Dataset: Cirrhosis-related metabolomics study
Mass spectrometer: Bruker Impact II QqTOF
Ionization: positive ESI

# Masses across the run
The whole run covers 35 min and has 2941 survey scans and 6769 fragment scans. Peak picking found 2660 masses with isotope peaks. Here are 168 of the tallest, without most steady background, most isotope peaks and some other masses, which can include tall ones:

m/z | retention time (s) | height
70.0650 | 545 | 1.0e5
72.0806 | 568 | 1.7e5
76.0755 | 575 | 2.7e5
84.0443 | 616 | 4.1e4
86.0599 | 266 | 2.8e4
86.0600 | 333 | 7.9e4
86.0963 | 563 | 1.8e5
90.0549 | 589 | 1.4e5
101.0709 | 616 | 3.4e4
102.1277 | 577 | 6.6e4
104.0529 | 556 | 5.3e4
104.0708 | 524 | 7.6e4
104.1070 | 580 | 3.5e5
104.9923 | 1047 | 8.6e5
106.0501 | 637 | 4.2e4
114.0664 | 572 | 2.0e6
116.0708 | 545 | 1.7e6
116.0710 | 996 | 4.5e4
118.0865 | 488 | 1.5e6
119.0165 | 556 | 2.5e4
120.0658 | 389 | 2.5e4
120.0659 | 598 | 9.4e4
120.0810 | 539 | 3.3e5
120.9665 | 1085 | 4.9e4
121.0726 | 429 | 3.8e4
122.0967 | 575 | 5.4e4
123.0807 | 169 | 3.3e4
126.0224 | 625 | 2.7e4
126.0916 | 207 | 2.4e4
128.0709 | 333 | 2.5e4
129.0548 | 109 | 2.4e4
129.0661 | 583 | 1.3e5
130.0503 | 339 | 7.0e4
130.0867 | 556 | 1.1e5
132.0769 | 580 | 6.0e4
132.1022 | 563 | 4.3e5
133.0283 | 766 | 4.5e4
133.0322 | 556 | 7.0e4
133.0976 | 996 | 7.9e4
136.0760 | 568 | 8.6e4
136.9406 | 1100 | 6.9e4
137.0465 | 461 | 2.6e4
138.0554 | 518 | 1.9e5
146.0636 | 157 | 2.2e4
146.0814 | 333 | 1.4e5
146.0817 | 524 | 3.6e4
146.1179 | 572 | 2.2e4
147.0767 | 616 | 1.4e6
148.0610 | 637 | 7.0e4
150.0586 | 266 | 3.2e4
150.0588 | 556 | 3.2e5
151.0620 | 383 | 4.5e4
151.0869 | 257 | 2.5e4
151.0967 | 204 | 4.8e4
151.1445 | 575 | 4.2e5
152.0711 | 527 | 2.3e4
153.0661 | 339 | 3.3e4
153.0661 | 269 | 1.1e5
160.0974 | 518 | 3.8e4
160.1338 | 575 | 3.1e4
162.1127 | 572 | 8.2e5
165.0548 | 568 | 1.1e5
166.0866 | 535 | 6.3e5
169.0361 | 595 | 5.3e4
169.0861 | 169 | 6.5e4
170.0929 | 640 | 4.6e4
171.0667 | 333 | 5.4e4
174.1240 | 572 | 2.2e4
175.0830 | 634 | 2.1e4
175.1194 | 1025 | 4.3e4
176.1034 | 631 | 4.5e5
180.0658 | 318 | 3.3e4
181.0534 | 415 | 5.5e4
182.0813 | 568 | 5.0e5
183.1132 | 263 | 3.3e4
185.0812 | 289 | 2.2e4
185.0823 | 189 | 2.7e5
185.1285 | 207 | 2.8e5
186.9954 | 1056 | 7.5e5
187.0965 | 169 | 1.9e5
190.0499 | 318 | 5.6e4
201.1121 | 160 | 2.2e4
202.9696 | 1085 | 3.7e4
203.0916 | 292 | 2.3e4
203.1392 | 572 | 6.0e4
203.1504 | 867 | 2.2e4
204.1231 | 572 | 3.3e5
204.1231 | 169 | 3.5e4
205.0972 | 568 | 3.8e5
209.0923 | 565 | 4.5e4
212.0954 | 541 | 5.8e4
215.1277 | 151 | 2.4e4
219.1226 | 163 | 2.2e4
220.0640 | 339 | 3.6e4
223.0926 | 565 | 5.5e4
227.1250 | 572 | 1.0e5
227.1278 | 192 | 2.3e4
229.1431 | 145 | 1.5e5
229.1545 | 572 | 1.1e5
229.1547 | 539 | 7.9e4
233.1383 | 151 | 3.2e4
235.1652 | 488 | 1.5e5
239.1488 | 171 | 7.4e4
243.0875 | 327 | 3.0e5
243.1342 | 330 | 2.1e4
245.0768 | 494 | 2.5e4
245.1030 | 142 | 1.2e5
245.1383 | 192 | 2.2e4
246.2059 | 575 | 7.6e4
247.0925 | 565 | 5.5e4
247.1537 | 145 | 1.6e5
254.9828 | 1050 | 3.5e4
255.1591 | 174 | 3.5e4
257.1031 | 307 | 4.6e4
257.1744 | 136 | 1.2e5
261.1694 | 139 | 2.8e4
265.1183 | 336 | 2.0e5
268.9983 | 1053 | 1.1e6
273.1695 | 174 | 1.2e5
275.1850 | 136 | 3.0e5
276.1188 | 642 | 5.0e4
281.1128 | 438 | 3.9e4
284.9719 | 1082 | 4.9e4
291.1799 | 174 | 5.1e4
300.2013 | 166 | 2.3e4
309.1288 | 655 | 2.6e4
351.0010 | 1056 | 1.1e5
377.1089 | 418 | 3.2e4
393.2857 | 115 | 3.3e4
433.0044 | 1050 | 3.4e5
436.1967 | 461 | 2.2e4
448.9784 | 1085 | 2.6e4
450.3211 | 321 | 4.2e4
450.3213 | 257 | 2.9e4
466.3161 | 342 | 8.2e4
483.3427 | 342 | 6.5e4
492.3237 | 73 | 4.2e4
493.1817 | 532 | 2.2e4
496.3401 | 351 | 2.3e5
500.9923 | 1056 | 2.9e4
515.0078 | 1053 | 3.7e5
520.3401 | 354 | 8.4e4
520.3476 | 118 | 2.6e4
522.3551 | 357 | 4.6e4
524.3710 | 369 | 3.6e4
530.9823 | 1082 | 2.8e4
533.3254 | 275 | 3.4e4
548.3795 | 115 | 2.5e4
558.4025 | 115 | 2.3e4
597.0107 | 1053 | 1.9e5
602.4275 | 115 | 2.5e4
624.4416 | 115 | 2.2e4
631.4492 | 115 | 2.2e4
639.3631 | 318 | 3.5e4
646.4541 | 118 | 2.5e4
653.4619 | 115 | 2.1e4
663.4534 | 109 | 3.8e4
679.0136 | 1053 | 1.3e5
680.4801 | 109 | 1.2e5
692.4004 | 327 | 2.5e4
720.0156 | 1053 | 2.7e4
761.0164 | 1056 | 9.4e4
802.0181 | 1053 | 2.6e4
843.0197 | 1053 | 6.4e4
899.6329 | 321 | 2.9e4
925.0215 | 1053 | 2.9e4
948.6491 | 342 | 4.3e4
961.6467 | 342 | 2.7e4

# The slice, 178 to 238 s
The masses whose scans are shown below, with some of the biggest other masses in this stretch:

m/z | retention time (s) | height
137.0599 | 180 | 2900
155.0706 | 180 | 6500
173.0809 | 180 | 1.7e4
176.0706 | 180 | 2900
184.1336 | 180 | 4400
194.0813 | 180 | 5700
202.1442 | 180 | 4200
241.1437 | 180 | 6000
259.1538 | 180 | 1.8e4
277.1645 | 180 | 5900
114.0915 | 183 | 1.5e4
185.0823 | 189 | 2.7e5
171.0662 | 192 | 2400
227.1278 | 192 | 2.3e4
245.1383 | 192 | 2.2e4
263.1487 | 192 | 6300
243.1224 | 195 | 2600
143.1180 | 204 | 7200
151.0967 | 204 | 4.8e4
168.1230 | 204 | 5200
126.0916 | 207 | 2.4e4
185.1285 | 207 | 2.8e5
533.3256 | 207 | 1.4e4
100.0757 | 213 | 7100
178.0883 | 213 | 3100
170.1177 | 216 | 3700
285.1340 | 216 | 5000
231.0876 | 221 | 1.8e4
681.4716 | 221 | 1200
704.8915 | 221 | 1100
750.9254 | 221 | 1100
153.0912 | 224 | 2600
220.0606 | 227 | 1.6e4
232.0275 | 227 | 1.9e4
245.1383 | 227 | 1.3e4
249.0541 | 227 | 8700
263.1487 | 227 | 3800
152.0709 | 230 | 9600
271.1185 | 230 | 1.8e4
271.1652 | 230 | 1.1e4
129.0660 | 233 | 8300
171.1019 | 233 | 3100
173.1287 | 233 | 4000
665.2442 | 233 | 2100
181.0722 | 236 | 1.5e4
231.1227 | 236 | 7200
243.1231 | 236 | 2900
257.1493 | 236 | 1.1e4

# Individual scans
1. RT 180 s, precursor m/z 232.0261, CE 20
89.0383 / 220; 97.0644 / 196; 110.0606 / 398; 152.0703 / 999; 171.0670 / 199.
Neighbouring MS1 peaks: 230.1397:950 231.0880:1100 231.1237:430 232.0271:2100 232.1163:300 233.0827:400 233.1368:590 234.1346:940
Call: Fragments: 152.0703 C8H10NO2+, 110.0606 C6H8NO+, 97.0644 C6H9O+, 89.0383 C7H5+. Likely Paracetamol sulfate, CC(=O)Nc1ccc(OS(=O)(=O)O)cc1 (C8H9NO5S, [M+H]+). (p = 0.78).
Ranked candidates for C8H9NO5S [M+H]+: Paracetamol sulfate, CC(=O)Nc1ccc(OS(=O)(=O)O)cc1: 78%; none of these: 22%

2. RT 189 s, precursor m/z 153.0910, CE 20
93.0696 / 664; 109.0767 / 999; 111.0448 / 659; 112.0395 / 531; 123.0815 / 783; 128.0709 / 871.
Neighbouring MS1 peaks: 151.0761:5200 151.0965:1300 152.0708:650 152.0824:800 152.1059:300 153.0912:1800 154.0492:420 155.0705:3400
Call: Fragments: 123.0815 C8H11O+, 111.0448 C6H7O2+, 93.0696 C7H9+. Ion formula probably C9H13O2+. Much of the strong signal is not assigned to this ion.

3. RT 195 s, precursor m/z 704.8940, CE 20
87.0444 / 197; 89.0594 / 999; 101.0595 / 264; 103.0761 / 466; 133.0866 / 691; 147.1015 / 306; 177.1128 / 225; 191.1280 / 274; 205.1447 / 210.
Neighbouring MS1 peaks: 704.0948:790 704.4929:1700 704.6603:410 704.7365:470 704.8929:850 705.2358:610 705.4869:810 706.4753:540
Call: Fragments with one fitting formula: 89.0594 C4H9O2+, 87.0444 C4H7O2+. The spectrum may be mixed.

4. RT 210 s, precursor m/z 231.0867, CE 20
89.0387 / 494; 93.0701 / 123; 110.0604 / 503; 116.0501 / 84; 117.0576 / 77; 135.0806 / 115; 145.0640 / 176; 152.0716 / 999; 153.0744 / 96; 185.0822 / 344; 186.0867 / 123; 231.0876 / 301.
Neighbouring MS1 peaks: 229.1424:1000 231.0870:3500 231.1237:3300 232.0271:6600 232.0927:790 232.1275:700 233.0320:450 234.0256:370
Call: Assigned product ions: 185.0822 C10H9N4+, 110.0604 C6H8NO+, 89.0387 C7H5+. Ion formula probably C11H11N4O2+. (p = 0.80)

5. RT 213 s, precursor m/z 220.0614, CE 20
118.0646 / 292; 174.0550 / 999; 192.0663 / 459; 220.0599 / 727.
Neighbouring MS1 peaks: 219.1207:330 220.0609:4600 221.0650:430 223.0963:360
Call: Peaks explained: 192.0663 C10H10NO3+, 174.0550 C10H8NO2+, 118.0646 C8H8N+. Likely formula C11H9NO4 ([M+H]+, ion C11H10NO4+). (p = 0.77).
Ranked candidates for C11H9NO4 [M+H]+: 4-hydroxy-8-methoxyquinoline-2-carboxylic acid, COc1cccc2c(O)cc(C(=O)O)nc12: 32%; O=C(O)Cc1c(O)c2ccccc2[nH]c1=O: 10%; COc1cc(C(=O)O)nc2c(O)cccc12: 4%; none of these: 54%

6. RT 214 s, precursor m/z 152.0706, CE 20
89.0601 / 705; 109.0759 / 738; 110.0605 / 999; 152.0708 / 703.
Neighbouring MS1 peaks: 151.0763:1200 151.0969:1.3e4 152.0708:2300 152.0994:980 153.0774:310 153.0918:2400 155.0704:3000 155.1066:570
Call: This mass peaks at the same time as that of scan 1, whose fragments include this mass, so it may be a piece broken off in the ion source. Going by this scan only: Ion formula C8H10NO2+; adduct and structure open. Possibly formed in the source.

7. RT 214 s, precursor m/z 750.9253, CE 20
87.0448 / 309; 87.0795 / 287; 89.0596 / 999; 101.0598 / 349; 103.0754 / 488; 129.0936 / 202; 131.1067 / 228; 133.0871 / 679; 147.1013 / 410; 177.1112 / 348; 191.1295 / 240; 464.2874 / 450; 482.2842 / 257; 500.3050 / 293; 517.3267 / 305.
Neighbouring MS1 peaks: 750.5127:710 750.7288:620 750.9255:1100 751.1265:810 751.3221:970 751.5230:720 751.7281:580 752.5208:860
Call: Fragments with one fitting formula: 89.0596 C4H9O2+, 87.0448 C4H7O2+. The spectrum may be mixed.

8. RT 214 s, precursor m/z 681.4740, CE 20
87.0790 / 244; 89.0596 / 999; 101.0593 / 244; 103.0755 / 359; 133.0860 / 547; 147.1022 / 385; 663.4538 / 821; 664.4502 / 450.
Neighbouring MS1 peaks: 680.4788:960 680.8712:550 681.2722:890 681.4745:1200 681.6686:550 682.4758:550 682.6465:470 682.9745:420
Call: Tentative formulas, best first: C35H70ClN2O8+, score 0.34. Precursor loses NH3 to 664.4502. Fragments with one fitting formula: 89.0596 C4H9O2+. The spectrum may be mixed.

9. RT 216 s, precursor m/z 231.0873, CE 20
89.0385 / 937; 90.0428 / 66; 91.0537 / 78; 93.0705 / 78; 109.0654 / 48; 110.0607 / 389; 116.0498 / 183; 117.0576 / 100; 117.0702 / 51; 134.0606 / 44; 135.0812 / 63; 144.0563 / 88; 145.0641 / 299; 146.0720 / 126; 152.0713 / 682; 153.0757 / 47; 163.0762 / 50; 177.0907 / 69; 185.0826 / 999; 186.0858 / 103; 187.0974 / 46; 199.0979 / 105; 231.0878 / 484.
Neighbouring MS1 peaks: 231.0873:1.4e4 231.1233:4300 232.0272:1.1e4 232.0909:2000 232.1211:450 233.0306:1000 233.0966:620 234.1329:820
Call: Assigned product ions: 185.0826 C10H9N4+, 146.0720 C8H8N3+, 144.0563 C8H6N3+, 116.0498 C8H6N+, 110.0607 C6H8NO+, 89.0385 C7H5+. [M+H]+ of C11H10N4O2; best candidate, uncertain: Hydralazine pyruvate hydrazone, CC(=NNc1nncc2ccccc12)C(=O)O. (p = 0.69).
Ranked candidates for C11H10N4O2 [M+H]+: Hydralazine pyruvate hydrazone, CC(=NNc1nncc2ccccc12)C(=O)O: 69%; none of these: 31%

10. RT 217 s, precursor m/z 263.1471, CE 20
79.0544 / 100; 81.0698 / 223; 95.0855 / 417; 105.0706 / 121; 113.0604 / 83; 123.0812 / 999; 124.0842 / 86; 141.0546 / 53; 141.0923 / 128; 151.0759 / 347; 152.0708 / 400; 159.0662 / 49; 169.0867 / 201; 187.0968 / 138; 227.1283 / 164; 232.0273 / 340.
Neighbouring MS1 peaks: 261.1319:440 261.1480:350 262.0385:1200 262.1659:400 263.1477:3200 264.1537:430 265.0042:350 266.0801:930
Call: Assigned product ions: 123.0812 C8H11O+, 95.0855 C7H11+. Likely formula C12H22O6 ([M+H]+, ion C12H23O6+). (p = 0.95)

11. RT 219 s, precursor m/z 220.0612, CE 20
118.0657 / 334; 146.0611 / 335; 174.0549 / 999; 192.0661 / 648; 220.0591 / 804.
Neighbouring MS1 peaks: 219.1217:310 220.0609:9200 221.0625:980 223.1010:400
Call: Peaks explained: 192.0661 C10H10NO3+, 174.0549 C10H8NO2+, 146.0611 C9H8NO+, 118.0657 C8H8N+. [M+H]+ of C11H9NO4; best candidate, uncertain: 4-hydroxy-8-methoxyquinoline-2-carboxylic acid, COc1cccc2c(O)cc(C(=O)O)nc12. (p = 0.54).
Ranked candidates for C11H9NO4 [M+H]+: 4-hydroxy-8-methoxyquinoline-2-carboxylic acid, COc1cccc2c(O)cc(C(=O)O)nc12: 54%; none of these: 46%

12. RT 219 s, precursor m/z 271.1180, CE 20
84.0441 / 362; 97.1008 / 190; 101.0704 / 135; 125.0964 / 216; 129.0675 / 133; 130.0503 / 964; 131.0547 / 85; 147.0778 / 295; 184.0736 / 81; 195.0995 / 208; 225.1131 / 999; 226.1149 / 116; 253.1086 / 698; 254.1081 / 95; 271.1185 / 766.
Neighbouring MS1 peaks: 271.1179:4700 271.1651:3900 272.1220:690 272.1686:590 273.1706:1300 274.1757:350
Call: Tentative formulas, best first: C14H15N4O2+, score 0.68. Top candidate: [M+H]+ of C14H14N4O2. Precursor loses H2O to 253.1086, CH2O2 to 225.1131. Fragments with one fitting formula: 101.0704 C4H9N2O+, 97.1008 C7H13+.

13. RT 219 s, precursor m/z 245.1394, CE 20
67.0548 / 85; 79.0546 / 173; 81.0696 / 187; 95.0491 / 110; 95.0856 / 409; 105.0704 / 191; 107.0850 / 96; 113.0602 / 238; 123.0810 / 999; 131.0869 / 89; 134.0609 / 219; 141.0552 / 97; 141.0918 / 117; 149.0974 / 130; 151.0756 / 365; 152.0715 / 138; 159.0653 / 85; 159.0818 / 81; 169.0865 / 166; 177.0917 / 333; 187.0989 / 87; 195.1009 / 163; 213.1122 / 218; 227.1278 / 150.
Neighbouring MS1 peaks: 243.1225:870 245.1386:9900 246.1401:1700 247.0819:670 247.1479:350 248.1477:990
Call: Peaks explained: 151.0756 C9H11O2+, 123.0810 C8H11O+, 95.0856 C7H11+. Likely formula C12H20O5 ([M+H]+, ion C12H21O5+). (p = 0.70)

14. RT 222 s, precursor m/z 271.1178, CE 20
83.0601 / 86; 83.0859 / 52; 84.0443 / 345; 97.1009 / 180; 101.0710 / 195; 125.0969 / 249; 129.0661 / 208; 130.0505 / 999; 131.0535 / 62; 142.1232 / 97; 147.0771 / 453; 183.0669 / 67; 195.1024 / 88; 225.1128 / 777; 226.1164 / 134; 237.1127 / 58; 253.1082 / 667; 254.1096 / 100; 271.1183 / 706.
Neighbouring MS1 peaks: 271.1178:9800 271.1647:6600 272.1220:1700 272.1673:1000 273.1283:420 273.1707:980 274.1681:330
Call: Precursor loses H2O to 253.1082, CH2O2 to 225.1128. Fragments with one fitting formula: 101.0710 C4H9N2O+, 97.1009 C7H13+, 83.0859 C6H11+.

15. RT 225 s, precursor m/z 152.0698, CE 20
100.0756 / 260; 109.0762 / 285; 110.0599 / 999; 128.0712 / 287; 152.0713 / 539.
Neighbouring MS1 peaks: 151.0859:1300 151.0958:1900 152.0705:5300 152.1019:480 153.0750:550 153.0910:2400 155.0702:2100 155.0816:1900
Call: This mass peaks at the same time as that of scan 1, whose fragments include this mass, so it may be a piece broken off in the ion source. Without that clue: Likely formula C8H9NO2 ([M+H]+, ion C8H10NO2+). This scan alone may not settle the call. (p = 0.72).
Ranked candidates for C8H9NO2 [M+H]+: Acetaminophen, CC(=O)Nc1ccc(O)cc1: 18%; 4H-azepin-5-yl acetate, CC(=O)OC1=CC=NC=CC1: 3%; 3-Acetamidophenol, CC(=O)Nc1cccc(O)c1: 3%; (3-methyl-2-pyridinyl) acetate, CC(=O)Oc1ncccc1C: 3%; none of these: 73%

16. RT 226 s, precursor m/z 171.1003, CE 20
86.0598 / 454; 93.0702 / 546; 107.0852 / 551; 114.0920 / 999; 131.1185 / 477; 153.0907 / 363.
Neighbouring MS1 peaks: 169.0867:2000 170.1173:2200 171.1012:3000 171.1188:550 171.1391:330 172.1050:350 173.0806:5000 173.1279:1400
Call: Ion formula C9H15O3+; adduct and structure open. This scan alone may not settle the call. Much of the strong signal is not assigned to this ion.

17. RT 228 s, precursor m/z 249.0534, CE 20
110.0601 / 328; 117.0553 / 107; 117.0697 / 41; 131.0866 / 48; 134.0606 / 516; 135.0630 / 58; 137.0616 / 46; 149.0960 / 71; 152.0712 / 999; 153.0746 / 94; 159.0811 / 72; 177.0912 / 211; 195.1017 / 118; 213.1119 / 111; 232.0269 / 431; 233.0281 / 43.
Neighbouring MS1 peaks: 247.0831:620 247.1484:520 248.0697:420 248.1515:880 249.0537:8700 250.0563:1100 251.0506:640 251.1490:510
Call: This mass peaks at the same time as that of scan 1, and together they fit one molecule, C8H9NO5S, as [M+H]+ there and [M+NH4]+ here. Fragment formulas: 232.0269 C8H10NO5S+, 152.0712 C8H10NO2+, 134.0606 C8H8NO+. C8H9NO5S, seen as [M+NH4]+; assigned to Paracetamol sulfate, CC(=O)Nc1ccc(OS(=O)(=O)O)cc1. (p = 0.92).
Ranked candidates for C8H9NO5S [M+NH4]+: Paracetamol sulfate, CC(=O)Nc1ccc(OS(=O)(=O)O)cc1: 92%; none of these: 8%

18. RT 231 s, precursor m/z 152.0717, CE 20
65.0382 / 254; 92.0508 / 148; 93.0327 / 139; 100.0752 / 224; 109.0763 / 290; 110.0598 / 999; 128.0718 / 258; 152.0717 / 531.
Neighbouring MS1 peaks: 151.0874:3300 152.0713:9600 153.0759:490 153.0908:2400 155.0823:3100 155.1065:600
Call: This mass peaks at the same time as that of scan 1, which has this ion among its fragments, so it may be a piece formed before the scan. Without that clue: Peaks explained: 110.0598 C6H8NO+, 65.0382 C5H5+. Likely Acetaminophen, CC(=O)Nc1ccc(O)cc1 (C8H9NO2, [M+H]+). (p = 0.87).
Ranked candidates for C8H9NO2 [M+H]+: Acetaminophen, CC(=O)Nc1ccc(O)cc1: 87%; none of these: 13%

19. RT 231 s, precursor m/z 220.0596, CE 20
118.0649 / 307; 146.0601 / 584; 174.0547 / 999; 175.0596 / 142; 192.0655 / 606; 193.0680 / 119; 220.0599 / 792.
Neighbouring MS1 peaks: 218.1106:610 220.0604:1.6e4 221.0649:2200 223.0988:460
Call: Assigned ions: 192.0655 C10H10NO3+, 174.0547 C10H8NO2+, 146.0601 C9H8NO+, 118.0649 C8H8N+. Ion formula C11H10NO4+; adduct and structure open. (p = 1.00) Likely class: Quinolines and derivatives.

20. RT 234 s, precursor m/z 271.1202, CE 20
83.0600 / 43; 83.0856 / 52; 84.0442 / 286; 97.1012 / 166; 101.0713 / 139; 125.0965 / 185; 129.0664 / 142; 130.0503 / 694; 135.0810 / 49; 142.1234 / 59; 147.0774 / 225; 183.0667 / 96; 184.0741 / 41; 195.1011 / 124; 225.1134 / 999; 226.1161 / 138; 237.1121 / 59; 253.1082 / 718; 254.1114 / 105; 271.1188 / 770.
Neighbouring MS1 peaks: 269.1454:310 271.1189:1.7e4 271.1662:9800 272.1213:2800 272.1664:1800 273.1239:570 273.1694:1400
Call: Tentative formulas, best first: C14H15N4O2+, score 0.40; C12H20N2O3P+, score 0.11. Precursor loses H2O to 253.1082, CH2O2 to 225.1134. Fragments with one fitting formula: 101.0713 C4H9N2O+, 97.1012 C7H13+, 83.0856 C6H11+.

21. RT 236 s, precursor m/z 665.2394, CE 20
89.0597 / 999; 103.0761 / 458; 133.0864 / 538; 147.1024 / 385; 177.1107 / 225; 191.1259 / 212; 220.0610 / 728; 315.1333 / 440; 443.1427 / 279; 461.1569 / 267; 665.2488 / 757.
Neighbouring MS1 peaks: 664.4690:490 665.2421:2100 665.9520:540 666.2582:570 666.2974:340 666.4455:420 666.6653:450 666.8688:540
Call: Tentative formulas, best first: C27H41N2O17+, score 0.11. Fragments with one fitting formula: 89.0597 C4H9O2+.

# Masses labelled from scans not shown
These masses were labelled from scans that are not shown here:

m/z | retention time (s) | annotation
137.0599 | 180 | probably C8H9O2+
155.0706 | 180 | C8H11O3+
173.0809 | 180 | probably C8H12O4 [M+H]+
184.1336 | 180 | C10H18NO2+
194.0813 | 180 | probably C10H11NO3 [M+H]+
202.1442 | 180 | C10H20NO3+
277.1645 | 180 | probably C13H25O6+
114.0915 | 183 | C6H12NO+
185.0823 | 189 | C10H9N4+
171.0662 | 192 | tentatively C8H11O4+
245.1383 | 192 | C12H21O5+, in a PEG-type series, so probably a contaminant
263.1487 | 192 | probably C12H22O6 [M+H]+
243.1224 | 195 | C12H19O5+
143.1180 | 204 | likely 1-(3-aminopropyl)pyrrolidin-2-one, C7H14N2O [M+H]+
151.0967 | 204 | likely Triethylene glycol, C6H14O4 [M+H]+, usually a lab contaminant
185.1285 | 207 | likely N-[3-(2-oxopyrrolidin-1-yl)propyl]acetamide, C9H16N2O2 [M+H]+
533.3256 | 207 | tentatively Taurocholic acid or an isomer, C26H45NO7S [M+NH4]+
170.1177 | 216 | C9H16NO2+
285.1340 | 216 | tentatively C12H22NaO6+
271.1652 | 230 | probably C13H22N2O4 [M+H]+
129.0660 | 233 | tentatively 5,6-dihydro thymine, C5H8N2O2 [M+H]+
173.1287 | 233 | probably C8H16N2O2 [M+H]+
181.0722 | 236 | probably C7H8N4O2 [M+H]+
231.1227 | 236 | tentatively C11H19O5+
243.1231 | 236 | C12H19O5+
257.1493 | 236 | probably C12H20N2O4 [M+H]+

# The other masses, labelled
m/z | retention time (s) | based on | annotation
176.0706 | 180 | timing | probably [M+H-H2O]+ of the molecule that gives 194.0813 (C10H11NO3)
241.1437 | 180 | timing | probably [M+H-2H2O]+ of the molecule that gives 277.1645 (C13H24O6)
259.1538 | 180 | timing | probably [M+H-H2O]+ of the molecule that gives 277.1645 (C13H24O6)
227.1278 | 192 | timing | probably [M+H-2H2O]+ of the molecule that gives 263.1487 (C12H22O6)
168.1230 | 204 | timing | probably [M+NH4]+ of the molecule that gives 151.0967 (likely Triethylene glycol), usually a lab contaminant
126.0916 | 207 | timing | probably [M+H-NH3]+ of the molecule that gives 143.1180 (likely 1-(3-aminopropyl)pyrrolidin-2-one)
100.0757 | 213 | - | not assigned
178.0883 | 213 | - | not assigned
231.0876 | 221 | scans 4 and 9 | tentatively Hydralazine pyruvate hydrazone, C11H10N4O2 [M+H]+
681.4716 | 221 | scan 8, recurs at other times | not assigned (perhaps background, or a peak's tail)
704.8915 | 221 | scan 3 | not assigned
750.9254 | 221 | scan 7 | not assigned
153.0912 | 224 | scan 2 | tentatively C9H13O2+ (the spectrum may be mixed)
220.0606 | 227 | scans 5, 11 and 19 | tentatively 4-hydroxy-8-methoxyquinoline-2-carboxylic acid, C11H9NO4 [M+H]+
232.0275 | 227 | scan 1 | likely Paracetamol sulfate, C8H9NO5S [M+H]+
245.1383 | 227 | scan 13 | probably C12H20O5 [M+H]+
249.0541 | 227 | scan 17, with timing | probably [M+NH4]+ of the molecule that gives 232.0275 (likely Paracetamol sulfate)
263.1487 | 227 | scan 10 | probably C12H22O6 [M+H]+
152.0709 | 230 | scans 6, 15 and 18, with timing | likely Acetaminophen, C8H9NO2 [M+H]+, though it may just be an in-source fragment of the molecule that gives 232.0275 (likely Paracetamol sulfate)
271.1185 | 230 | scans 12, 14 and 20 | not assigned
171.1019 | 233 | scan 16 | probably C9H15O3+ (the spectrum may be mixed)
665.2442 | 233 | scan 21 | not assigned

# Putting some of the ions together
- At 180 s, 2 masses probably come from one molecule, C10H11NO3: 194.0813 [M+H]+ and 176.0706 [M+H-H2O]+.
- At 180 s, 3 masses probably come from one molecule, C13H24O6: 277.1645 [M+H]+, 259.1538 [M+H-H2O]+ and 241.1437 [M+H-2H2O]+.
- At 192 s, 2 masses probably come from one molecule, C12H22O6: 263.1487 [M+H]+ and 227.1278 [M+H-2H2O]+.
- At 204 s, 2 masses probably come from one molecule, likely Triethylene glycol (C6H14O4), usually a lab contaminant: 151.0967 [M+H]+ and 168.1230 [M+NH4]+.
- At 204 s, 2 masses probably come from one molecule, likely 1-(3-aminopropyl)pyrrolidin-2-one (C7H14N2O): 143.1180 [M+H]+ and 126.0916 [M+H-NH3]+.
- At 227 s, 2 masses probably come from one molecule, likely Paracetamol sulfate (C8H9NO5S): 232.0275 [M+H]+ and 249.0541 [M+NH4]+.